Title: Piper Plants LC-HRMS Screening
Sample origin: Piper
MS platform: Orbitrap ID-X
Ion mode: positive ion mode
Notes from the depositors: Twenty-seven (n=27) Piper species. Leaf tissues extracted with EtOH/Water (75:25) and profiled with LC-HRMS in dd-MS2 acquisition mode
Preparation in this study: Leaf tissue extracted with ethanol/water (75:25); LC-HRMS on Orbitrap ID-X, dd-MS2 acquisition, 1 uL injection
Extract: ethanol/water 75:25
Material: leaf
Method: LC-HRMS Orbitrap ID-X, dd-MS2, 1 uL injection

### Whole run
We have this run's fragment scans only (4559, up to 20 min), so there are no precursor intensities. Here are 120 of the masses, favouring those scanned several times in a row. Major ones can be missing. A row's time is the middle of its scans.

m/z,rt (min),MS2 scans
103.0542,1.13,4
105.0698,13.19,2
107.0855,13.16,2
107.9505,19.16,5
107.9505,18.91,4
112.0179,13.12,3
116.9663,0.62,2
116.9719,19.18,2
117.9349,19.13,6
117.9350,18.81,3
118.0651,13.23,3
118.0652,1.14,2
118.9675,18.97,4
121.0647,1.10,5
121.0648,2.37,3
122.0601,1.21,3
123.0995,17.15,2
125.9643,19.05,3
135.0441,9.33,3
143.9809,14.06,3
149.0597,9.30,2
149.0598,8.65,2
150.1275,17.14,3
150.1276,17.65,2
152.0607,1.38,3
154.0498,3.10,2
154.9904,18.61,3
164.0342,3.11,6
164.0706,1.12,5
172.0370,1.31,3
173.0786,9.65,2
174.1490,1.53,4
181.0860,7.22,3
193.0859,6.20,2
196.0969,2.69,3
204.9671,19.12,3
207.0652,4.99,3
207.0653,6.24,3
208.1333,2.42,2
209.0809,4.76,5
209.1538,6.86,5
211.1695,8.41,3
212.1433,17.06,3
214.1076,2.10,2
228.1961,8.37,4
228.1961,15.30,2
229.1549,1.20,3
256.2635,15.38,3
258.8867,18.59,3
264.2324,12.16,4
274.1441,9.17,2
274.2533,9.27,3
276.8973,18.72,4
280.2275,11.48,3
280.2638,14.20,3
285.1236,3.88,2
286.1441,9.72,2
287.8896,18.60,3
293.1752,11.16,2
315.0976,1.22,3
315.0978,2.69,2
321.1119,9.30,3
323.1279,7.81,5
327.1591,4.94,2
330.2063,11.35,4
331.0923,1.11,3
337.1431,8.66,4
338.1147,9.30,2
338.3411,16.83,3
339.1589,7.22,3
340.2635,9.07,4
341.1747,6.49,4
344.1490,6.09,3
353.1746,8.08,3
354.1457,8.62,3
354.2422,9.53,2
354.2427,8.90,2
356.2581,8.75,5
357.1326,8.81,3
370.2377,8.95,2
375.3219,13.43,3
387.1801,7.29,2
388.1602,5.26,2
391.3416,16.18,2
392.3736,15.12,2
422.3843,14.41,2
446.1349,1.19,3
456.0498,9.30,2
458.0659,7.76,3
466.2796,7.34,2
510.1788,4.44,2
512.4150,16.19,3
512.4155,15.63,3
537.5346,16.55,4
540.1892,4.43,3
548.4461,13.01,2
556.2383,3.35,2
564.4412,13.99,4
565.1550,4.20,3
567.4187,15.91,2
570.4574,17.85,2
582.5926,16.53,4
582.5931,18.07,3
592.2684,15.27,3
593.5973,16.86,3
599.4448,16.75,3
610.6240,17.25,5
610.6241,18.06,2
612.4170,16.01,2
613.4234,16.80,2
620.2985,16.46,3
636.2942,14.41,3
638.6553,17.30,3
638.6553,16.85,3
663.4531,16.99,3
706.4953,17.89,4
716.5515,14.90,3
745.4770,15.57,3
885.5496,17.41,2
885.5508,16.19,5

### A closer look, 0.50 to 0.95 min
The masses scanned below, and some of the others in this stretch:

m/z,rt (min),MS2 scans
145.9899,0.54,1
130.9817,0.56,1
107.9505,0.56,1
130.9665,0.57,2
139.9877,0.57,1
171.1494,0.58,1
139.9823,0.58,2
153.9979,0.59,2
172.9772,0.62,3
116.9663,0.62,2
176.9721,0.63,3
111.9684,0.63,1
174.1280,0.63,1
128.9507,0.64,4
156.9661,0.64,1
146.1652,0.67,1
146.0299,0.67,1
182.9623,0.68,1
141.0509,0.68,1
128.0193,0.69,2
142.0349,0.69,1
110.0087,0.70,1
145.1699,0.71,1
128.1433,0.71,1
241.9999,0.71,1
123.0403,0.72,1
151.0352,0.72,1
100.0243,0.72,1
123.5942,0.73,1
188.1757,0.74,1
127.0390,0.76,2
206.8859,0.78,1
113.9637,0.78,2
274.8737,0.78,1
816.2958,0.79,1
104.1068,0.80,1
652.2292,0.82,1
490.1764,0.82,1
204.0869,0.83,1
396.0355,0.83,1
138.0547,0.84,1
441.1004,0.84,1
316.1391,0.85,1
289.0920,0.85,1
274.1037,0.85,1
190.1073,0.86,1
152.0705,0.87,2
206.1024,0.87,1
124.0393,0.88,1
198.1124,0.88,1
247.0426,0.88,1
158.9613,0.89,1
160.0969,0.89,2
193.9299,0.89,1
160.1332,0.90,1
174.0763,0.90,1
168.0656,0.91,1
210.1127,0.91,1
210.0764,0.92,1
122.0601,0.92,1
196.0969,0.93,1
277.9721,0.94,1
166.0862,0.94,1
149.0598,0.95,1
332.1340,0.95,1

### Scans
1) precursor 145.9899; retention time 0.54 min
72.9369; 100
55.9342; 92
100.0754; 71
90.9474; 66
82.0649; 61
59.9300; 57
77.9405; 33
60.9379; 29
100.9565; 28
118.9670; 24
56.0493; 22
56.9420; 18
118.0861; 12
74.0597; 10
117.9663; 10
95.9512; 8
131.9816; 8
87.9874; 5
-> Likely inorganic or metal-containing ion. (p = 0.80)

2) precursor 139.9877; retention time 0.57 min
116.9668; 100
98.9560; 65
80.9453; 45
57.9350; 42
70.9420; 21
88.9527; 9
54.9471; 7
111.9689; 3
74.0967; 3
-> Likely inorganic or metal-containing ion. (p = 0.80)

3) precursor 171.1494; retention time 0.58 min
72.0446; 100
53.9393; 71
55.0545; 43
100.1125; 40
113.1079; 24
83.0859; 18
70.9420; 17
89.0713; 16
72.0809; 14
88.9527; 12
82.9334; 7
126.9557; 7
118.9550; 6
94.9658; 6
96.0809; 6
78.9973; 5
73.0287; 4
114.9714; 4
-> C9H19N2O+; most likely C9H18N2O as [M+H]+. No structure assigned. (p = 0.85).
Fragment ions: 113.1079 = C6H13N2+ (C3H6O lost) | 100.1125 = C6H14N+ (C3H5NO lost) | 96.0809 = C6H10N+ (C3H9NO lost) | 89.0713 = C3H9N2O+ (C6H10 lost) | 83.0859 = C6H11+ (C3H8N2O lost) | 72.0809 = C4H10N+ (C5H9NO lost) | 72.0446 = C3H6NO+ (C6H13N lost) | 55.0545 = C4H7+

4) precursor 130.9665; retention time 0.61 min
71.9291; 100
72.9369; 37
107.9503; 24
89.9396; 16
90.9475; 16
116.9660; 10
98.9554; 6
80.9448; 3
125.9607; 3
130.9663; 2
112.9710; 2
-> Likely inorganic or metal-containing ion. (p = 0.80)

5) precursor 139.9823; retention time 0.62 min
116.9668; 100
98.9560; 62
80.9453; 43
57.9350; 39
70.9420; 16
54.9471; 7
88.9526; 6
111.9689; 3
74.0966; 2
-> Likely inorganic or metal-containing ion. (p = 0.80)

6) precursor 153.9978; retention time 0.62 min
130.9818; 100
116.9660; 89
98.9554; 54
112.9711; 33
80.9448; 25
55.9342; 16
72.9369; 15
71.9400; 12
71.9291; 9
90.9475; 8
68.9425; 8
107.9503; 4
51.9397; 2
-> Likely inorganic or metal-containing ion. (p = 0.80)

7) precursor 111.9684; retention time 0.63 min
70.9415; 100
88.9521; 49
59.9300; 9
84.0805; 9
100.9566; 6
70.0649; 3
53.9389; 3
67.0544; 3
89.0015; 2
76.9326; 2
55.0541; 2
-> Likely inorganic or metal-containing ion. (p = 0.80)

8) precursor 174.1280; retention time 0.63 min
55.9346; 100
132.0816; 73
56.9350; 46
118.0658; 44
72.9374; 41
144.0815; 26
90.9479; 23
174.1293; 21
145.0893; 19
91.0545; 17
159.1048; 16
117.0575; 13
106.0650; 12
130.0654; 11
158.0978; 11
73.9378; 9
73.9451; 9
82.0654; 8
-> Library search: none. No formula scored well. Mass differences fit C3H6 to 132.0816, C4H8 to 118.0658, C5H8 to 106.0650. Fragments with one fitting formula: 130.0654 C9H8N+, 106.0650 C7H8N+, 91.0545 C7H7+, 82.0654 C5H8N+.

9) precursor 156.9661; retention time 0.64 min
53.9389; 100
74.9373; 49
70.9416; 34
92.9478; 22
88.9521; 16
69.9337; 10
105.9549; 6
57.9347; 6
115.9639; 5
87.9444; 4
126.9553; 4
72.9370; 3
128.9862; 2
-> Likely inorganic or metal-containing ion. (p = 0.80)

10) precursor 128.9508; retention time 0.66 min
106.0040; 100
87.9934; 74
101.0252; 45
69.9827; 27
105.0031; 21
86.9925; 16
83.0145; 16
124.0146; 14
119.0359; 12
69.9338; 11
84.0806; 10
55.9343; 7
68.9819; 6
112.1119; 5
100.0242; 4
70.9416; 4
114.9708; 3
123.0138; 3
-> Tentative composition C2H3Cl2O2+. This spectrum alone may not be enough to confirm it. Some main peaks are unassigned, so the spectrum may be mixed.

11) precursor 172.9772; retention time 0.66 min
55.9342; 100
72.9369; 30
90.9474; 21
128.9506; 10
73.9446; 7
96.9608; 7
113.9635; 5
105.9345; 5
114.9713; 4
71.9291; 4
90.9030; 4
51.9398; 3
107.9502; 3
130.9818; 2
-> Likely inorganic or metal-containing ion. (p = 0.80)

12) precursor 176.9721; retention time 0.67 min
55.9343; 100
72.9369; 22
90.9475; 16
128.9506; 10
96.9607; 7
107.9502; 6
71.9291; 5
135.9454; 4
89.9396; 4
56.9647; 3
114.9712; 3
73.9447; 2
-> Likely inorganic or metal-containing ion. (p = 0.80)

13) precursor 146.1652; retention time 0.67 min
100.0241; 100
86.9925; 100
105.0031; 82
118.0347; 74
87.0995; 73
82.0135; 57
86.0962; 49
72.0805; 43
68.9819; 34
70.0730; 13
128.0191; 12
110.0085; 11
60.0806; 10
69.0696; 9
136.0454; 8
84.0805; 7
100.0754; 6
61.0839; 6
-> Ion formula C7H20N3+; adduct and structure open. This scan alone may not settle the call. Some main peaks are unassigned, so the spectrum may be mixed.

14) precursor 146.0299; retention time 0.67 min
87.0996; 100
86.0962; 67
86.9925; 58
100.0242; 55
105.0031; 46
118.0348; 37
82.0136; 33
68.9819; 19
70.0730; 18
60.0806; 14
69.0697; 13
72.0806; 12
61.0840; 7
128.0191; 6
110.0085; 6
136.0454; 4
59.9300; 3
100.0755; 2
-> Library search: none. No formula scored well. Mass differences fit CO to 118.0348, CH2O2 to 100.0242, CH2O2 + H2O to 82.0136.

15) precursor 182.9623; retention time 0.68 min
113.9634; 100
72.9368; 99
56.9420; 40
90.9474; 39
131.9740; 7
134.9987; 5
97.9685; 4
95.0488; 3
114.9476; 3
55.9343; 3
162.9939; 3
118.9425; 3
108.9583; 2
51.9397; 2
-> Likely inorganic or metal-containing ion. (p = 0.80)

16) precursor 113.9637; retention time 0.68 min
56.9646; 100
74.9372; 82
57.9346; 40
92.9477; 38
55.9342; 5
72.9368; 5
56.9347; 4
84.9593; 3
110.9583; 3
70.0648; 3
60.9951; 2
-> Likely inorganic or metal-containing ion. (p = 0.80)

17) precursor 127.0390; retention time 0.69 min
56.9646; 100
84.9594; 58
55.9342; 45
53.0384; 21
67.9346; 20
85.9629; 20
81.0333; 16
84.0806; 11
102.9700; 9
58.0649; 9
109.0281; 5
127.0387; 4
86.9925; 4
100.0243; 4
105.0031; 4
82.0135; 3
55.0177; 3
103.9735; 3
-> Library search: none. No formula scored well. Mass differences fit CH2O2 to 81.0333, C2H2O3 to 53.0384. Fragments with one fitting formula: 109.0281 C6H5O2+, 81.0333 C5H5O+, 53.0384 C4H5+.

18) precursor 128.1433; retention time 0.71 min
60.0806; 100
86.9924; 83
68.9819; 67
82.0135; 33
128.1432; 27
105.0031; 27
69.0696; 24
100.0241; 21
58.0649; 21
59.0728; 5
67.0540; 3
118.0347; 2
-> [M]+ of C8H18N; best candidate, uncertain: trimethyl(pent-4-enyl)azanium, C=CCCC[N+](C)(C)C. Some main peaks are unassigned, so the spectrum may be mixed.

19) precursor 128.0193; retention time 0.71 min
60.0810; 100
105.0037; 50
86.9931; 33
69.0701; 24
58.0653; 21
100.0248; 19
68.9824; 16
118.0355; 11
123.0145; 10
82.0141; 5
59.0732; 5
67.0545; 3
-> Probably not a sample metabolite as such: magnesium adduct ion, MgC3H6NO3+. This scan alone may not settle the call. (p = 0.81)

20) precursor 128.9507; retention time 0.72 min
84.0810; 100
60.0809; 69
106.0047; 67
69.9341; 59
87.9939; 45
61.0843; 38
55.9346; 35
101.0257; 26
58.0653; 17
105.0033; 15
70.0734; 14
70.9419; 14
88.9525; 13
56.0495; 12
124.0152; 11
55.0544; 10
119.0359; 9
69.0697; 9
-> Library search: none. No formula scored well.

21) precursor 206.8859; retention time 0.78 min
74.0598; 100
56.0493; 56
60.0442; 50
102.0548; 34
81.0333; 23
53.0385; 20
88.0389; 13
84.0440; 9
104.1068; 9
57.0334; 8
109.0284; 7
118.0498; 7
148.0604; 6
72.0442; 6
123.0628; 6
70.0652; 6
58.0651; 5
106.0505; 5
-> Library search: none. No formula scored well.

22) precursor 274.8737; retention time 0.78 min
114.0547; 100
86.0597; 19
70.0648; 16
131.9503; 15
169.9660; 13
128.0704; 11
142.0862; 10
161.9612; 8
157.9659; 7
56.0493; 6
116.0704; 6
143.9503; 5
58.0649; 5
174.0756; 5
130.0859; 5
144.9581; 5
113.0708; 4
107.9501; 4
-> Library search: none. No formula scored well. Fragments with one fitting formula: 70.0648 C4H8N+, 58.0649 C3H8N+, 56.0493 C3H6N+.

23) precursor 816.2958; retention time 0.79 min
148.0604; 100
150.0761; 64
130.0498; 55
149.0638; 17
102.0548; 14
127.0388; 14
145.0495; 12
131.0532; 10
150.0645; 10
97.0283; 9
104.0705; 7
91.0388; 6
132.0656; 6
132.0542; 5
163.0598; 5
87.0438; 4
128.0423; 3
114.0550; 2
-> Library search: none. No formula scored well. Fragments with one fitting formula: 150.0761 C5H12NO4+, 148.0604 C5H10NO4+, 145.0495 C6H9O4+, 132.0656 C5H10NO3+, 130.0498 C5H8NO3+, 127.0388 C6H7O3+, 104.0705 C4H10NO2+, 102.0548 C4H8NO2+, 97.0283 C5H5O2+, 91.0388 C3H7O3+.

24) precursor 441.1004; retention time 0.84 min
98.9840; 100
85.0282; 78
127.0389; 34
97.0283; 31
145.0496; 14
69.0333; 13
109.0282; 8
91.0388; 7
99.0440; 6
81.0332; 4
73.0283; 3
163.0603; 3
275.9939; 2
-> C12H26O15P+; most likely C12H25O15P as [M+H]+. No structure assigned. (p = 0.86).
Fragment ions: 145.0496 = C6H9O4+ | 127.0389 = C6H7O3+ | 109.0282 = C6H5O2+ | 99.0440 = C5H7O2+ | 98.9840 = H4O4P+ | 97.0283 = C5H5O2+ | 91.0388 = C3H7O3+ | 85.0282 = C4H5O2+ | 81.0332 = C5H5O+ | 69.0333 = C4H5O+

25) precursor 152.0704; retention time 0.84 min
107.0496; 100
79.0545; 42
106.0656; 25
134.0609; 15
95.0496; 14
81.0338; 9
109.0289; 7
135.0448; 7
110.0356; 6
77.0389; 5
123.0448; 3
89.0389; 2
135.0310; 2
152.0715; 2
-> Ion formula C8H10NO2+; adduct and structure open. (p = 1.00). Likely class: Phenols.
Fragment ions: 152.0715 = C8H10NO2+ (precursor) | 109.0289 = C6H5O2+ (C2H5N lost) | 107.0496 = C7H7O+ (CH3NO lost) | 106.0656 = C7H8N+ (CH2O2 lost) | 95.0496 = C6H7O+ (C2H3NO lost) | 81.0338 = C5H5O+ (C3H5NO lost) | 79.0545 = C6H7+ (C2H3NO2 lost) | 77.0389 = C6H5+ (C2H5NO2 lost)
Possible structures for C8H11NO3 [M+H-H2O]+ (probability): Norepinephrine, NCC(O)c1ccc(O)c(O)c1: 17% | 2-(2-amino-1-hydroxyethyl)benzene-1,4-diol, NCC(O)c1cc(O)ccc1O: 3% | something else: 80%

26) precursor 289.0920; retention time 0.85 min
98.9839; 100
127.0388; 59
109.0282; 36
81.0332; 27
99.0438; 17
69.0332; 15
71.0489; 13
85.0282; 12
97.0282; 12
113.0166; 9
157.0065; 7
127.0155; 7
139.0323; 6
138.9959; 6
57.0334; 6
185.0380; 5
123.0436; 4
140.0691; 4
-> Tentative composition C12H17O8+. (p = 0.58).
Fragment ions: 127.0388 = C6H7O3+ | 109.0282 = C6H5O2+ | 99.0438 = C5H7O2+ | 97.0282 = C5H5O2+ | 85.0282 = C4H5O2+ | 81.0332 = C5H5O+ | 71.0489 = C4H7O+ | 69.0332 = C4H5O+ | 57.0334 = C3H5O+

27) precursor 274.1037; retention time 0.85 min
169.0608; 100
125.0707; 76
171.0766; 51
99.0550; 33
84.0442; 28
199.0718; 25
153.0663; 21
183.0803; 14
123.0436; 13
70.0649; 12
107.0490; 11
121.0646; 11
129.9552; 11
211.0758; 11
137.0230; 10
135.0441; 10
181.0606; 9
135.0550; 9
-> Tentative composition C10H16N3O6+. (p = 0.86).
Fragment ions: 199.0718 = C8H11N2O4+ (C2H5NO2 lost) | 181.0606 = C8H9N2O3+ (C2H7NO3 lost) | 171.0766 = C7H11N2O3+ | 169.0608 = C7H9N2O3+ | 153.0663 = C7H9N2O2+ | 137.0230 = C7H5O3+ | 135.0550 = C7H7N2O+ | 135.0441 = C8H7O2+ | 125.0707 = C6H9N2O+ | 123.0436 = C7H7O2+ | 121.0646 = C8H9O+ | 107.0490 = C7H7O+ | 99.0550 = C4H7N2O+ | 84.0442 = C4H6NO+ | 70.0649 = C4H8N+

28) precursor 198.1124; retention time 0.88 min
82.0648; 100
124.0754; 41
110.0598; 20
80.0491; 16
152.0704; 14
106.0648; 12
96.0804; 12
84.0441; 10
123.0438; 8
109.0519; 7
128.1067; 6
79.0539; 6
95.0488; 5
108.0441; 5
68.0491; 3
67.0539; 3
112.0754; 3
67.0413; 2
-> C10H16NO3+; most likely C10H15NO3 as [M+H]+. No structure assigned. (p = 0.85).
Fragment ions: 152.0704 = C8H10NO2+ (C2H6O lost) | 128.1067 = C7H14NO+ (C3H2O2 lost) | 124.0754 = C7H10NO+ (C3H6O2 lost) | 123.0438 = C7H7O2+ (C3H9NO lost) | 110.0598 = C6H8NO+ (C4H8O2 lost) | 108.0441 = C6H6NO+ (C4H10O2 lost) | 106.0648 = C7H8N+ (C3H8O3 lost) | 96.0804 = C6H10N+ | 95.0488 = C6H7O+ | 84.0441 = C4H6NO+ | 82.0648 = C5H8N+ | 80.0491 = C5H6N+ | 79.0539 = C6H7+

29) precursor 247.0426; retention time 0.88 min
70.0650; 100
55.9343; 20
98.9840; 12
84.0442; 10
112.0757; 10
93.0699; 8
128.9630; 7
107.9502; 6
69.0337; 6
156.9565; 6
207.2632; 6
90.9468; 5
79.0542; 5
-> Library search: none. No formula scored well. Fragments with one fitting formula: 93.0699 C7H9+, 84.0442 C4H6NO+, 79.0542 C6H7+, 69.0337 C4H5O+.

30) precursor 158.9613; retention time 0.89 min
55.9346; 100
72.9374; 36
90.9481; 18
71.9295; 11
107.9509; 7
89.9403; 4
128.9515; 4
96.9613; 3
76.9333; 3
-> Likely salt cluster ion. (p = 0.80)

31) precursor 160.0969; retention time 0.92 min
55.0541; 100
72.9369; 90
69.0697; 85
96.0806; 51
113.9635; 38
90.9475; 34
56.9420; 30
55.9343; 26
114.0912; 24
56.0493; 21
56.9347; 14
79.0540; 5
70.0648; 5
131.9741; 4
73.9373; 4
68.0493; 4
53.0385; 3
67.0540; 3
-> C7H14NO3+; most likely C7H13NO3 as [M+H]+. No structure assigned. (p = 0.84). Likely class: Carboxylic acids and derivatives.
Fragment ions: 114.0912 = C6H12NO+ (CH2O2 lost) | 96.0806 = C6H10N+ (CH2O2 + H2O lost) | 79.0540 = C6H7+ | 70.0648 = C4H8N+ (C3H6O3 lost) | 69.0697 = C5H9+ (C2H5NO3 lost) | 68.0493 = C4H6N+ (C3H8O3 lost) | 56.0493 = C3H6N+ | 55.0541 = C4H7+

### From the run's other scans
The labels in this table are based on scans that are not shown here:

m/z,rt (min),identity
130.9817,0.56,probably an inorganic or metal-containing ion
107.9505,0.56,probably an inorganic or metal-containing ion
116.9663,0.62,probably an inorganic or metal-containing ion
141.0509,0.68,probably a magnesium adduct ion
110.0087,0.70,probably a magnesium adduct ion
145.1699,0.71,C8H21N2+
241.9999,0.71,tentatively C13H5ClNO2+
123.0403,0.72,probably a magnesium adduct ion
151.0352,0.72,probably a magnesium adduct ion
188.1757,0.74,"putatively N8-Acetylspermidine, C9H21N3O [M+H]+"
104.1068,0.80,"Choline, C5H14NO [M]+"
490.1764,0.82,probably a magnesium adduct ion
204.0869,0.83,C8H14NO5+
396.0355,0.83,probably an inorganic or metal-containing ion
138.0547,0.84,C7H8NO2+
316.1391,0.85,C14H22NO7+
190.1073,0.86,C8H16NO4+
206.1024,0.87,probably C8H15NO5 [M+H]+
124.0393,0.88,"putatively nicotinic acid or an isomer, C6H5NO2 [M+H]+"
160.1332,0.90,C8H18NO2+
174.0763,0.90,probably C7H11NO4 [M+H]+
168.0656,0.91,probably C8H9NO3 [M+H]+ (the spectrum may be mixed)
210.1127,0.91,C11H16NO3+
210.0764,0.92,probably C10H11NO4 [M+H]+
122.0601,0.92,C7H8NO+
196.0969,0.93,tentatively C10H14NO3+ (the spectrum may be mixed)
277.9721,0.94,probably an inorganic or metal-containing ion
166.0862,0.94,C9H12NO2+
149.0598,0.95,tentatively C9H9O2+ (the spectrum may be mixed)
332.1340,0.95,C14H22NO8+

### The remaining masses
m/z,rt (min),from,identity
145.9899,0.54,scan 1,probably an inorganic or metal-containing ion
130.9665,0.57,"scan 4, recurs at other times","probably an inorganic or metal-containing ion (perhaps background, or a peak's tail)"
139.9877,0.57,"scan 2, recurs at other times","probably an inorganic or metal-containing ion (perhaps background, or a peak's tail)"
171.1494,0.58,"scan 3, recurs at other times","probably C9H18N2O [M+H]+ (perhaps background, or a peak's tail)"
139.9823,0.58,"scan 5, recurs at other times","probably an inorganic or metal-containing ion (perhaps background, or a peak's tail)"
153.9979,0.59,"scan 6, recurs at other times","probably an inorganic or metal-containing ion (perhaps background, or a peak's tail)"
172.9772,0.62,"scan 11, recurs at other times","probably an inorganic or metal-containing ion (perhaps background, or a peak's tail)"
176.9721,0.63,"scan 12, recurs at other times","probably an inorganic or metal-containing ion (perhaps background, or a peak's tail)"
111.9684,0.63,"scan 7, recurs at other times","probably an inorganic or metal-containing ion (perhaps background, or a peak's tail)"
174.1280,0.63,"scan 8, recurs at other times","unknown (perhaps background, or a peak's tail)"
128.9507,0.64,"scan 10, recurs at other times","tentatively C2H3Cl2O2+ (the spectrum may be mixed) (perhaps background, or a peak's tail)"
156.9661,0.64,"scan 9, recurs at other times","probably an inorganic or metal-containing ion (perhaps background, or a peak's tail)"
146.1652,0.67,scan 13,probably C7H20N3+ (the spectrum may be mixed)
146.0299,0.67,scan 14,unknown
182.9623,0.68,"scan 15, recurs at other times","probably an inorganic or metal-containing ion (perhaps background, or a peak's tail)"
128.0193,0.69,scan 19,probably a magnesium adduct ion
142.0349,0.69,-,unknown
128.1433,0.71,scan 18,"tentatively trimethyl(pent-4-enyl)azanium, C8H18N [M]+ (the spectrum may be mixed)"
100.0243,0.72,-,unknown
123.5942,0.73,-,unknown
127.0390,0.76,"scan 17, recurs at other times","unknown (perhaps background, or a peak's tail)"
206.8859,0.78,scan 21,unknown
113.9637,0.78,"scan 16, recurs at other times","probably an inorganic or metal-containing ion (perhaps background, or a peak's tail)"
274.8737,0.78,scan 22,unknown
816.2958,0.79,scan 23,unknown
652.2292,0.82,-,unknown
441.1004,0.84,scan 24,probably C12H25O15P [M+H]+
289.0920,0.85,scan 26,tentatively C12H17O8+
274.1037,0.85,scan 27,tentatively C10H16N3O6+
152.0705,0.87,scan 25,C8H10NO2+
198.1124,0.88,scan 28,probably C10H15NO3 [M+H]+
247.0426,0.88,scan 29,unknown
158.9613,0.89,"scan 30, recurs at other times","probably a salt cluster ion (perhaps background, or a peak's tail)"
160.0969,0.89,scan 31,probably C7H13NO3 [M+H]+
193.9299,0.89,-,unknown